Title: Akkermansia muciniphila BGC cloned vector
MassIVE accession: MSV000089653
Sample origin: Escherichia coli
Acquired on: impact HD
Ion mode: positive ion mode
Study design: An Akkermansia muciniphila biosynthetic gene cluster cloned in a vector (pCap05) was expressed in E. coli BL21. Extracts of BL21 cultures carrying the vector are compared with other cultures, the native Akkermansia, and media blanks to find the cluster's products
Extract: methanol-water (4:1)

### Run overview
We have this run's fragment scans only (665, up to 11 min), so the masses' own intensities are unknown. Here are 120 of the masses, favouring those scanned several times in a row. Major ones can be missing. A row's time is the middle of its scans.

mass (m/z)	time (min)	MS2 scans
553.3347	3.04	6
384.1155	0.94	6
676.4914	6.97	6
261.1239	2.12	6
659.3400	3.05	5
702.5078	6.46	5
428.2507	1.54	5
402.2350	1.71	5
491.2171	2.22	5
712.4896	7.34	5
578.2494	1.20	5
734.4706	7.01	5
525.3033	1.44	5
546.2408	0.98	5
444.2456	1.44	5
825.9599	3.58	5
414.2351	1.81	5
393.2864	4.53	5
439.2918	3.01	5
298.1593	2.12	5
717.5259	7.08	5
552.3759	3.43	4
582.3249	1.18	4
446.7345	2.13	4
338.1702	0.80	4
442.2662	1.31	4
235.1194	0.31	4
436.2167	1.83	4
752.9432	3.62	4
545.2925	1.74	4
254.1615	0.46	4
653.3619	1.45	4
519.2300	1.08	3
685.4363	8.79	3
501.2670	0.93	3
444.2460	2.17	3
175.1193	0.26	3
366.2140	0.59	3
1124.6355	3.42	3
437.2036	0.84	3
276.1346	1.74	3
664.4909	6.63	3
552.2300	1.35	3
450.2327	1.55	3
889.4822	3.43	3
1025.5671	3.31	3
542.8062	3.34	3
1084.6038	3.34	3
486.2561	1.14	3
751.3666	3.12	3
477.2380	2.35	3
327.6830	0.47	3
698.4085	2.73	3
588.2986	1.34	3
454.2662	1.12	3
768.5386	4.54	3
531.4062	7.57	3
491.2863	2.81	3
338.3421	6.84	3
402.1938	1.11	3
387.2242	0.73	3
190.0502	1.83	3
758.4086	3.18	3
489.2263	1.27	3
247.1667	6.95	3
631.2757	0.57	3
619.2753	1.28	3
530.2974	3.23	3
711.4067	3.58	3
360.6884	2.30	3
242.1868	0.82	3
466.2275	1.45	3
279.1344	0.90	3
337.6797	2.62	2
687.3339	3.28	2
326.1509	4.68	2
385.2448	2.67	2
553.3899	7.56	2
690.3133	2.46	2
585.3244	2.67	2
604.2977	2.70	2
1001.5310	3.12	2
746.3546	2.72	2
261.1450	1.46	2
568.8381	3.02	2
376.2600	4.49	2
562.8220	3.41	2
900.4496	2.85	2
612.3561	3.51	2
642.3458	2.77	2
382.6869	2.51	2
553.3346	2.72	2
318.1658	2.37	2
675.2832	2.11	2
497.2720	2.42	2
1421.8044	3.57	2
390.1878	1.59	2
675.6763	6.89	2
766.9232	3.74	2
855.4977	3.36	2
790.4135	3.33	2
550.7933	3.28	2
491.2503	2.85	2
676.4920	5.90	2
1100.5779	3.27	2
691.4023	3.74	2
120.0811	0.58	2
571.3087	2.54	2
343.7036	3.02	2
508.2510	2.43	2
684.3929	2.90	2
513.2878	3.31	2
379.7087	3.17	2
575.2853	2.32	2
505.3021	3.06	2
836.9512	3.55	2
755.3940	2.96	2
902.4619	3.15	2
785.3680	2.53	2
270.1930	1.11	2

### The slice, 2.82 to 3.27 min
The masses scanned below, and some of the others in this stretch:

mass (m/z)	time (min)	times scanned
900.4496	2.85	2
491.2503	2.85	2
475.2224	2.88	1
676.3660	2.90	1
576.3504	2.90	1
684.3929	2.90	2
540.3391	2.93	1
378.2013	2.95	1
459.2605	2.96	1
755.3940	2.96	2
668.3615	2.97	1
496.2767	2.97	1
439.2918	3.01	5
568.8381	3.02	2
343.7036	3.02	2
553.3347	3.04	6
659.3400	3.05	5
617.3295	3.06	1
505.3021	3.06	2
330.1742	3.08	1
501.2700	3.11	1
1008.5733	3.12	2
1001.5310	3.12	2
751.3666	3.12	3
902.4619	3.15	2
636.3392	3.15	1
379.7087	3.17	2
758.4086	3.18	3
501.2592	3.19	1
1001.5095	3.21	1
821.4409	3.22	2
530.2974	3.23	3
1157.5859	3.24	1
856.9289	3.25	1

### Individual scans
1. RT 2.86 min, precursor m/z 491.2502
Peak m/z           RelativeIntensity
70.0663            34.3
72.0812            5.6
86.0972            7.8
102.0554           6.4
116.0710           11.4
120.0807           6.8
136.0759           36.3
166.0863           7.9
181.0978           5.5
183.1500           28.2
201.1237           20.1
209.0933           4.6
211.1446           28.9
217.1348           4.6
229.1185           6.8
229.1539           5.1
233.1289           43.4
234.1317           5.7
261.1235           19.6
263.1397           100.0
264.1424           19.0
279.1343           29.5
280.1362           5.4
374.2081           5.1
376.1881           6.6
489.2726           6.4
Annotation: Ion C24H35N4O7+, likely [M+H]+ of C24H34N4O7; structure open.
Assigned peaks: 70.0663 = C4H8N+; 72.0812 = C4H10N+; 86.0972 = C5H12N+; 102.0554 = C4H8NO2+; 116.0710 = C5H10NO2+; 120.0807 = C8H10N+; 136.0759 = C8H10NO+; 166.0863 = C9H12NO2+; 181.0978 = C9H13N2O2+; 183.1500 = C10H19N2O+; 201.1237 = C9H17N2O3+; 209.0933 = C10H13N2O3+; 211.1446 = C11H19N2O2+; 217.1348 = C13H17N2O+; 229.1185 = C10H17N2O4+; 233.1289 = C13H17N2O2+; 261.1235 = C14H17N2O3+; 263.1397 = C14H19N2O3+; 279.1343 = C14H19N2O4+; 374.2081 = C20H28N3O4+ loss of C4H7NO3; 376.1881 = C19H26N3O5+ loss of C5H9NO2
Chance of each structure for C24H34N4O7 [M+H]+: CC(C)C(NC(=O)C(N)CCC(=O)O)C(=O)N1CCCC1C(=O)NC(Cc1ccccc1)C(=O)O (in silico) (0.10); CCC(C)C(NC(=O)C(N)CC(=O)O)C(=O)N1CCCC1C(=O)NC(Cc1ccccc1)C(=O)O (0.07); not listed (0.83)

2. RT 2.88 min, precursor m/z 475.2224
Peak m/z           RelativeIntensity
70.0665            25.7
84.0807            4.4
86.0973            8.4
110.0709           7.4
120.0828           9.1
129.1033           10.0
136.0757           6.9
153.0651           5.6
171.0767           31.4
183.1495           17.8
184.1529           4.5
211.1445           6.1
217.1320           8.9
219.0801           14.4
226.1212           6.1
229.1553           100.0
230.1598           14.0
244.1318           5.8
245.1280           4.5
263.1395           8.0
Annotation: Ion C20H35N4O7S+, likely [M+H]+ of C20H34N4O7S; structure open.
Assigned peaks: 84.0807 = C5H10N+; 86.0973 = C5H12N+; 110.0709 = C5H8N3+; 129.1033 = C6H13N2O+; 136.0757 = C8H10NO+; 171.0767 = C7H11N2O3+; 183.1495 = C10H19N2O+; 211.1445 = C11H19N2O2+; 219.0801 = C8H15N2O3S+; 229.1553 = C11H21N2O3+; 263.1395 = C14H19N2O3+

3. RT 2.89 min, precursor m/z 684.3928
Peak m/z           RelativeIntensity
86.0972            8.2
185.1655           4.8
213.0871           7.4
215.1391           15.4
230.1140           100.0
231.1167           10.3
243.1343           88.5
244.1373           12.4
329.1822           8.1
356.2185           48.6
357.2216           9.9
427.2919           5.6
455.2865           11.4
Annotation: Ion C31H54N7O10+, likely [M+H]+ of C31H53N7O10; structure open. Likely class: Carboxylic acids and derivatives.
Assigned peaks: 86.0972 = C5H12N+; 185.1655 = C10H21N2O+; 213.0871 = C9H13N2O4+; 215.1391 = C10H19N2O3+; 230.1140 = C9H16N3O4+; 243.1343 = C11H19N2O4+; 356.2185 = C17H30N3O5+

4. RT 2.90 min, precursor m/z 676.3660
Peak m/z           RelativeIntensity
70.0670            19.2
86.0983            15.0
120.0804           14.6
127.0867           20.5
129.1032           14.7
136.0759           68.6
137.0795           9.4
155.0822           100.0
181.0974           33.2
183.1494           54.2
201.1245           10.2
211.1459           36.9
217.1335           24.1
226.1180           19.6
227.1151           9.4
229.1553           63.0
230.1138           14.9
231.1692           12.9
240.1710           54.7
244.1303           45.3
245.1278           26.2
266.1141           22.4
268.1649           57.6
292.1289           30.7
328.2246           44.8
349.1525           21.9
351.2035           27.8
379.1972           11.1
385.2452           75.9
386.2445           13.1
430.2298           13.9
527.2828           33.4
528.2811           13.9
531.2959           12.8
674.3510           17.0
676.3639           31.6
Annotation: Ion C32H50N7O9+, likely [M+H]+ of C32H49N7O9; structure open.
Assigned peaks: 120.0804 = C8H10N+; 127.0867 = C6H11N2O+; 129.1032 = C6H13N2O+; 136.0759 = C8H10NO+; 155.0822 = C7H11N2O2+; 181.0974 = C9H13N2O2+; 183.1494 = C10H19N2O+; 201.1245 = C9H17N2O3+; 211.1459 = C11H19N2O2+; 217.1335 = C13H17N2O+; 226.1180 = C8H14N6O2+•; 227.1151 = C9H15N4O3+; 229.1553 = C11H21N2O3+; 230.1138 = C9H16N3O4+; 240.1710 = C12H22N3O2+; 244.1303 = C10H18N3O4+; 245.1278 = C12H15N5O+•; 266.1141 = C12H16N3O4+; 292.1289 = C12H16N6O3+•; 349.1525 = C16H21N4O5+; 379.1972 = C17H31O9+; 386.2445 = C22H32N3O3+; 430.2298 = C18H32N5O7+; 527.2828 = C23H39N6O8+ loss of C9H11NO; 676.3639 = precursor

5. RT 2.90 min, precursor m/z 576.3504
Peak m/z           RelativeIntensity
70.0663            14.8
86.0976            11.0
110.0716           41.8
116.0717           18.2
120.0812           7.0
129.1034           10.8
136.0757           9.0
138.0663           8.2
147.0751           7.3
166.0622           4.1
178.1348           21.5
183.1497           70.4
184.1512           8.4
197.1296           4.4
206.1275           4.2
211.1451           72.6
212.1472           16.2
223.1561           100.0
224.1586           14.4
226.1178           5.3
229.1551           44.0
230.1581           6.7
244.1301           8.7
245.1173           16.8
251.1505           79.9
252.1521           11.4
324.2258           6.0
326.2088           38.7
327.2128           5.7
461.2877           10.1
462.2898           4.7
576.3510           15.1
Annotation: Ion C28H46N7O6+, likely [M+H]+ of C28H45N7O6; structure open. Likely class: Polypeptides.
Assigned peaks: 70.0663 = C4H8N+; 86.0976 = C5H12N+; 110.0716 = C5H8N3+; 116.0717 = C5H10NO2+; 120.0812 = C8H10N+; 129.1034 = C6H13N2O+; 136.0757 = C8H10NO+; 138.0663 = C6H8N3O+; 166.0622 = C7H8N3O2+; 178.1348 = C10H16N3+; 183.1497 = C10H19N2O+; 197.1296 = C10H17N2O2+; 211.1451 = C11H19N2O2+; 223.1561 = C11H19N4O+; 229.1551 = C11H21N2O3+; 244.1301 = C10H18N3O4+; 245.1173 = C15H17O3+; 324.2258 = C12H30N5O5+; 461.2877 = C23H37N6O4+ loss of C5H9NO2; 576.3510 = precursor

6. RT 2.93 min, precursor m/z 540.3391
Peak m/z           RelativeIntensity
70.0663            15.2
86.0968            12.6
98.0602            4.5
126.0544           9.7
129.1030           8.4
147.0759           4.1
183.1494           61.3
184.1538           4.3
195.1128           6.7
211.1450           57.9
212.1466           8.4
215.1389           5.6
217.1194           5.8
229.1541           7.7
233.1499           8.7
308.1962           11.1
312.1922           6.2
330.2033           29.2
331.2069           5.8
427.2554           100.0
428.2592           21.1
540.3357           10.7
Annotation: Ion C26H46N5O7+, likely [M+H]+ of C26H45N5O7; structure open. Likely class: Polypeptides.
Assigned peaks: 70.0663 = C4H8N+; 86.0968 = C5H12N+; 98.0602 = C5H8NO+; 129.1030 = C6H13N2O+; 183.1494 = C10H19N2O+; 195.1128 = C10H15N2O2+; 211.1450 = C11H19N2O2+; 217.1194 = C9H17N2O4+; 233.1499 = C10H21N2O4+; 312.1922 = C15H26N3O4+; 330.2033 = C15H28N3O5+; 427.2554 = C20H35N4O6+ loss of C6H11NO; 540.3357 = precursor
Chance of each structure for C26H45N5O7 [M+H]+: CCC(C)C(N)C(=O)N1CCCC1C(=O)N1CCCC1C(=O)NC(CC(C)C)C(=O)NC(C(=O)O)C(C)O (0.46); CCC(C)C(N)C(=O)N1CCCC1C(=O)N1CCCC1C(=O)NC(C(=O)NC(C(=O)O)C(C)O)C(C)CC (in silico) (0.04); CC(C)CC(N)C(=O)N1CCCC1C(=O)N1CCCC1C(=O)NC(CC(C)C)C(=O)NC(C(=O)O)C(C)O (in silico) (0.03); not listed (0.47)

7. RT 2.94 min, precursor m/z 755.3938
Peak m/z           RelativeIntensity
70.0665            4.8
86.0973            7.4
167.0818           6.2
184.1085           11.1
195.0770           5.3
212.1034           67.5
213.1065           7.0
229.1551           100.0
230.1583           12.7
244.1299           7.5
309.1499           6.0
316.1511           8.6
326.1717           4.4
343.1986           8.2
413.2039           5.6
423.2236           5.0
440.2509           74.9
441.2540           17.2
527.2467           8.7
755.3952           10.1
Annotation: Ion C33H55N8O12+, likely [M+H]+ of C33H54N8O12; structure open.
Assigned peaks: 86.0973 = C5H12N+; 167.0818 = C8H11N2O2+; 184.1085 = C8H14N3O2+; 195.0770 = C9H11N2O3+; 212.1034 = C9H14N3O3+; 229.1551 = C11H21N2O3+; 244.1299 = C10H18N3O4+; 309.1499 = C20H21O3+; 316.1511 = C13H22N3O6+; 326.1717 = C15H24N3O5+; 423.2236 = C19H35O10+; 527.2467 = C22H35N6O9+; 755.3952 = precursor

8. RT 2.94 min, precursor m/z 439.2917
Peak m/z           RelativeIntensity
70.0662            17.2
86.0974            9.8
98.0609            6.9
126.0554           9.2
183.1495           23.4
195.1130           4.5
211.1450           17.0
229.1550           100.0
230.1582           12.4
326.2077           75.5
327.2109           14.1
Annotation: Ion C22H39N4O5+, likely [M+H]+ of C22H38N4O5; structure open. Likely class: Polypeptides.
Assigned peaks: 70.0662 = C4H8N+; 86.0974 = C5H12N+; 98.0609 = C5H8NO+; 126.0554 = C6H8NO2+; 183.1495 = C10H19N2O+; 195.1130 = C10H15N2O2+; 211.1450 = C11H19N2O2+; 229.1550 = C11H21N2O3+; 326.2077 = C16H28N3O4+ loss of C6H11NO
Chance of each structure for C22H38N4O5 [M+H]+: CC(C)CC(N)C(=O)N1CCCC1C(=O)N1CCCC1C(=O)NC(CC(C)C)C(=O)O (0.09); CCC(C)C(N)C(=O)N1CCCC1C(=O)N1CCCC1C(=O)NC(CC(C)C)C(=O)O (in silico) (0.07); CCC(C)C(NC(=O)C1CCCN1C(=O)C1CCCN1C(=O)C(N)CC(C)C)C(=O)O (in silico) (0.04); CCC(C)C(N)C(=O)N1CCCC1C(=O)N1CCCC1C(=O)NC(C(=O)O)C(C)CC (in silico) (0.04); not listed (0.76)

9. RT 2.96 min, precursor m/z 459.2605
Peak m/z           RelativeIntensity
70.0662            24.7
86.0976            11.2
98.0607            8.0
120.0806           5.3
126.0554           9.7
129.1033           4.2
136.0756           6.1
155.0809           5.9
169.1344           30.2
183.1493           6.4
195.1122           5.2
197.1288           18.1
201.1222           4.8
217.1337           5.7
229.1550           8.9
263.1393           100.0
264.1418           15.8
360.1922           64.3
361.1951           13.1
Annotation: Ion C24H35N4O5+, likely [M+H]+ of C24H34N4O5; structure open.
Assigned peaks: 70.0662 = C4H8N+; 86.0976 = C5H12N+; 98.0607 = C5H8NO+; 120.0806 = C8H10N+; 126.0554 = C6H8NO2+; 129.1033 = C6H13N2O+; 136.0756 = C8H10NO+; 169.1344 = C9H17N2O+; 183.1493 = C10H19N2O+; 197.1288 = C10H17N2O2+; 217.1337 = C13H17N2O+; 229.1550 = C11H21N2O3+; 263.1393 = C14H19N2O3+ loss of C10H16N2O2; 360.1922 = C19H26N3O4+ loss of C5H9NO
Chance of each structure for C24H34N4O5 [M+H]+: CC(C)C(N)C(=O)N1CCCC1C(=O)N1CCCC1C(=O)NC(Cc1ccccc1)C(=O)O (in silico) (0.22); not listed (0.78)

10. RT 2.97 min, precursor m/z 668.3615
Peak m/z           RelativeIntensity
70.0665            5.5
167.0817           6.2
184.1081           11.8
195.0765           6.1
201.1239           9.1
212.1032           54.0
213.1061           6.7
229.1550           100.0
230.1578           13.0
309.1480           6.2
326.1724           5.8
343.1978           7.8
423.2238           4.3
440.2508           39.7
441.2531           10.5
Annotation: Ion C30H50N7O10+, likely [M+H]+ of C30H49N7O10; structure open.
Assigned peaks: 167.0817 = C8H11N2O2+; 184.1081 = C8H14N3O2+; 195.0765 = C9H11N2O3+; 201.1239 = C9H17N2O3+; 212.1032 = C9H14N3O3+; 229.1550 = C11H21N2O3+

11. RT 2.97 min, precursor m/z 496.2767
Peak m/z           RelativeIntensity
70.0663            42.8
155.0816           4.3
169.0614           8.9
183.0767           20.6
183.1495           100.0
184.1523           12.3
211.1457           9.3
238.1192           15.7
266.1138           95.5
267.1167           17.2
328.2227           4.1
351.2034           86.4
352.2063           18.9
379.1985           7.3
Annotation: Ion C23H38N5O7+, likely [M+H]+ of C23H37N5O7; structure open. Likely class: Polypeptides.
Assigned peaks: 70.0663 = C4H8N+; 155.0816 = C7H11N2O2+; 169.0614 = C7H9N2O3+; 183.0767 = C8H11N2O3+; 183.1495 = C10H19N2O+; 211.1457 = C11H19N2O2+; 238.1192 = C11H16N3O3+; 266.1138 = C12H16N3O4+; 351.2034 = C17H27N4O4+ loss of C6H11NO3; 379.1985 = C18H27N4O5+ loss of C5H11NO2
Chance of each structure for C23H37N5O7 [M+H]+: CCC(C)C(NC(=O)C1CCCN1C(=O)CNC(=O)C1CCC(=O)N1)C(=O)NC(C(=O)O)C(C)C (in silico) (0.15); CC(C)CC(NC(=O)C1CCCN1C(=O)CNC(=O)C1CCC(=O)N1)C(=O)NC(C(=O)O)C(C)C (in silico) (0.04); not listed (0.81)

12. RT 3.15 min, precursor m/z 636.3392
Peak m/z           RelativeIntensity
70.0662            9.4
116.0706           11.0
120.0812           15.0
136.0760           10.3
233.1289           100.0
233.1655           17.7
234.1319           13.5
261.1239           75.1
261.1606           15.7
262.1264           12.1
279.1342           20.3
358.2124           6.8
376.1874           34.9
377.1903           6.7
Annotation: Ion C34H46N5O7+, likely [M+H]+ of C34H45N5O7; structure open.
Assigned peaks: 70.0662 = C4H8N+; 116.0706 = C5H10NO2+; 120.0812 = C8H10N+; 136.0760 = C8H10NO+; 233.1289 = C13H17N2O2+; 233.1655 = C14H21N2O+; 261.1239 = C14H17N2O3+; 261.1606 = C15H21N2O2+; 279.1342 = C14H19N2O4+; 376.1874 = C19H26N3O5+
Chance of each structure for C34H45N5O7 [M+H]+: CCC(C)C(NC(=O)C(N)Cc1ccccc1)C(=O)N1CCCC1C(=O)NC(Cc1ccc(O)cc1)C(=O)N1CCCC1C(=O)O (in silico) (0.07); CC(C)CC(NC(=O)C(N)Cc1ccccc1)C(=O)N1CCCC1C(=O)NC(Cc1ccc(O)cc1)C(=O)N1CCCC1C(=O)O (in silico) (0.05); not listed (0.88)

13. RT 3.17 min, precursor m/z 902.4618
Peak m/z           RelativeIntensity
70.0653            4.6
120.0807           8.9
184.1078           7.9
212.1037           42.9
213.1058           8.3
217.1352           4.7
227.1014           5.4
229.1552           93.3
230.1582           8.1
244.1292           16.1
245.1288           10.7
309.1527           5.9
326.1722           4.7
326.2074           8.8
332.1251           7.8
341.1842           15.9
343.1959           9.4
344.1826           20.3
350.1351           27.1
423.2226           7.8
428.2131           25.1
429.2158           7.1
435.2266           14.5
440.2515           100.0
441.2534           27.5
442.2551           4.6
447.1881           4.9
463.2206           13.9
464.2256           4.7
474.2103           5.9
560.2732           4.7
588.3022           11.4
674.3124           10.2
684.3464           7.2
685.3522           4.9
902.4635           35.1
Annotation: Ion C42H64N9O13+, likely [M+H]+ of C42H63N9O13; structure open. Likely class: Peptidomimetics.
Assigned peaks: 70.0653 = C4H8N+; 120.0807 = C8H10N+; 212.1037 = C9H14N3O3+; 217.1352 = C13H17N2O+; 229.1552 = C11H21N2O3+; 245.1288 = C14H17N2O2+; 309.1527 = C9H21N6O6+; 326.1722 = C15H24N3O5+; 332.1251 = C16H18N3O5+; 343.1959 = C10H27N6O7+; 344.1826 = C15H26N3O6+; 350.1351 = C16H20N3O6+; 674.3124 = C26H44N9O12+; 902.4635 = precursor
Chance of each structure for C42H63N9O13 [M+H]+: CCC(C)C(NC(=O)C1CCCN1C(=O)C(CC(N)=O)NC(=O)C1CCCN1C(=O)C(NC(=O)C(CC(=O)O)NC(=O)C(CO)NC(=O)C(N)Cc1ccccc1)C(C)CC)C(=O)O (0.28); not listed (0.72)

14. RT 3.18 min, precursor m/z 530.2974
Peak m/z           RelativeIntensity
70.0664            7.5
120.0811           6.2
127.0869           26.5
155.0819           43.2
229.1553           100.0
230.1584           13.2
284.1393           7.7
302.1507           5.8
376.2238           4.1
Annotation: Ion C27H40N5O6+, likely [M+H]+ of C27H39N5O6; structure open. Likely class: Polypeptides.
Assigned peaks: 70.0664 = C4H8N+; 120.0811 = C8H10N+; 127.0869 = C6H11N2O+; 155.0819 = C7H11N2O2+; 229.1553 = C11H21N2O3+; 284.1393 = C16H18N3O2+; 302.1507 = C16H20N3O3+; 376.2238 = C20H30N3O4+ loss of C7H10N2O2
Chance of each structure for C27H39N5O6 [M+H]+: CCC(C)C(NC(=O)C1CCCN1C(=O)C(Cc1ccccc1)NC(=O)C1CCCN1C(=O)CN)C(=O)O (0.49); CC(C)CC(NC(=O)C1CCCN1C(=O)C(Cc1ccccc1)NC(=O)C1CCCN1C(=O)CN)C(=O)O (0.21); not listed (0.30)

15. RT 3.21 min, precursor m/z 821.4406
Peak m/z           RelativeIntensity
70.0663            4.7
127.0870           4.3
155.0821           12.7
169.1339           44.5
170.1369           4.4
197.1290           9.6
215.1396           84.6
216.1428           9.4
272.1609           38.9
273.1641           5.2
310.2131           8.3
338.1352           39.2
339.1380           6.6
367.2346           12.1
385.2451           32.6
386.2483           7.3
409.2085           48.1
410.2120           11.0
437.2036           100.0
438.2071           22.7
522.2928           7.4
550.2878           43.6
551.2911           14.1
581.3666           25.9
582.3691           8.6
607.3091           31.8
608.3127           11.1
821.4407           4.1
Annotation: Ion C38H61N8O12+, likely [M+H]+ of C38H60N8O12; structure open. Likely class: Polypeptides.
Assigned peaks: 70.0663 = C4H8N+; 127.0870 = C6H11N2O+; 155.0821 = C7H11N2O2+; 169.1339 = C9H17N2O+; 197.1290 = C10H17N2O2+; 215.1396 = C10H19N2O3+; 272.1609 = C12H22N3O4+; 310.2131 = C16H28N3O3+; 338.1352 = C15H20N3O6+; 821.4407 = precursor
Chance of each structure for C38H60N8O12 [M+H]+: CC(C)CC(NC(=O)C(NC(=O)C1CCCN1C(=O)C(CCC(=O)O)NC(=O)C1CCC(=O)N1)C(C)C)C(=O)NCC(=O)N1CCCC1C(=O)NC(C(=O)O)C(C)C (in silico) (0.20); not listed (0.80)

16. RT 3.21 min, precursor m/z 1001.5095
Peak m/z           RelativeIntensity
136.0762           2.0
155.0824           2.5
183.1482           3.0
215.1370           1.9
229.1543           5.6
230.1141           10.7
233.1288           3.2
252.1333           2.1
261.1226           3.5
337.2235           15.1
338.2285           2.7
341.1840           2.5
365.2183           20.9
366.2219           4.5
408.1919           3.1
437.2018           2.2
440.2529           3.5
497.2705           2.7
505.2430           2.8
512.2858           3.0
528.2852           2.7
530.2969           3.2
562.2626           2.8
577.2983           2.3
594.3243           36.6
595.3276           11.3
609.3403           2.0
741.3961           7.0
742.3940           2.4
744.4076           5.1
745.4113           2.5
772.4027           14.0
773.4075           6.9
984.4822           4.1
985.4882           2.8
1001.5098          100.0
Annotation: Ion C50H69N10O12+, likely [M+H]+ of C50H68N10O12; structure open.
Assigned peaks: 136.0762 = C8H10NO+; 155.0824 = C7H11N2O2+; 230.1141 = C9H16N3O4+; 233.1288 = C13H17N2O2+; 1001.5098 = precursor

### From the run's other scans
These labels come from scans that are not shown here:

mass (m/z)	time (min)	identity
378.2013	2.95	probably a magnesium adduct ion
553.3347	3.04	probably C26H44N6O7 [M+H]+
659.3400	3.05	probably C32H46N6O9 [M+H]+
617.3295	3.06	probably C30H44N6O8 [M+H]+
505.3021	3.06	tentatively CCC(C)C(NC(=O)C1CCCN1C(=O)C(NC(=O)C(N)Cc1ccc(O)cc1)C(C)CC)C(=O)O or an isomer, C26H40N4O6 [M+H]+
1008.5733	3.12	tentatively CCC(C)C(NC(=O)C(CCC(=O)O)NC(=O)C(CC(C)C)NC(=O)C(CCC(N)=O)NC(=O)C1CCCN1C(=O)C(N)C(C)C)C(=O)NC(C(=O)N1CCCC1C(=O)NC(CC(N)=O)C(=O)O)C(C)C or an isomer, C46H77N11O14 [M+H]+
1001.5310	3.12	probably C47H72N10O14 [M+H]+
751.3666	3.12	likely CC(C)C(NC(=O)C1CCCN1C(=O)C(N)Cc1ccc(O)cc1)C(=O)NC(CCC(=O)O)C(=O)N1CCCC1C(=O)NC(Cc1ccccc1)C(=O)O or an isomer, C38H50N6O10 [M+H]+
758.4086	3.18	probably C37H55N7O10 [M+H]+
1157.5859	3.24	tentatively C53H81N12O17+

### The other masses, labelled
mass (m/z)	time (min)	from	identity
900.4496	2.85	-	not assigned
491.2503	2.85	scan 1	probably C24H34N4O7 [M+H]+
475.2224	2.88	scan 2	probably C20H34N4O7S [M+H]+
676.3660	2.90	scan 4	probably C32H49N7O9 [M+H]+
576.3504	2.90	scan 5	probably C28H45N7O6 [M+H]+
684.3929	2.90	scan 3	probably C31H53N7O10 [M+H]+
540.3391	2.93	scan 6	probably C26H45N5O7 [M+H]+
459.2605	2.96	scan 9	probably C24H34N4O5 [M+H]+
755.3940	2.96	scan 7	probably C33H54N8O12 [M+H]+
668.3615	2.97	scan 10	probably C30H49N7O10 [M+H]+
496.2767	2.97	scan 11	probably C23H37N5O7 [M+H]+
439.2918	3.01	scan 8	probably C22H38N4O5 [M+H]+
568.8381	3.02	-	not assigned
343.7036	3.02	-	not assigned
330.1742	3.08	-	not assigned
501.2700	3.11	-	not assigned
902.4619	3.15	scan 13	probably C42H63N9O13 [M+H]+
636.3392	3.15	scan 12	probably C34H45N5O7 [M+H]+
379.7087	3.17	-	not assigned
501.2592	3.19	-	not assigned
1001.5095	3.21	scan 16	probably C50H68N10O12 [M+H]+
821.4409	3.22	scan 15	probably C38H60N8O12 [M+H]+
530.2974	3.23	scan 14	probably C27H39N5O6 [M+H]+
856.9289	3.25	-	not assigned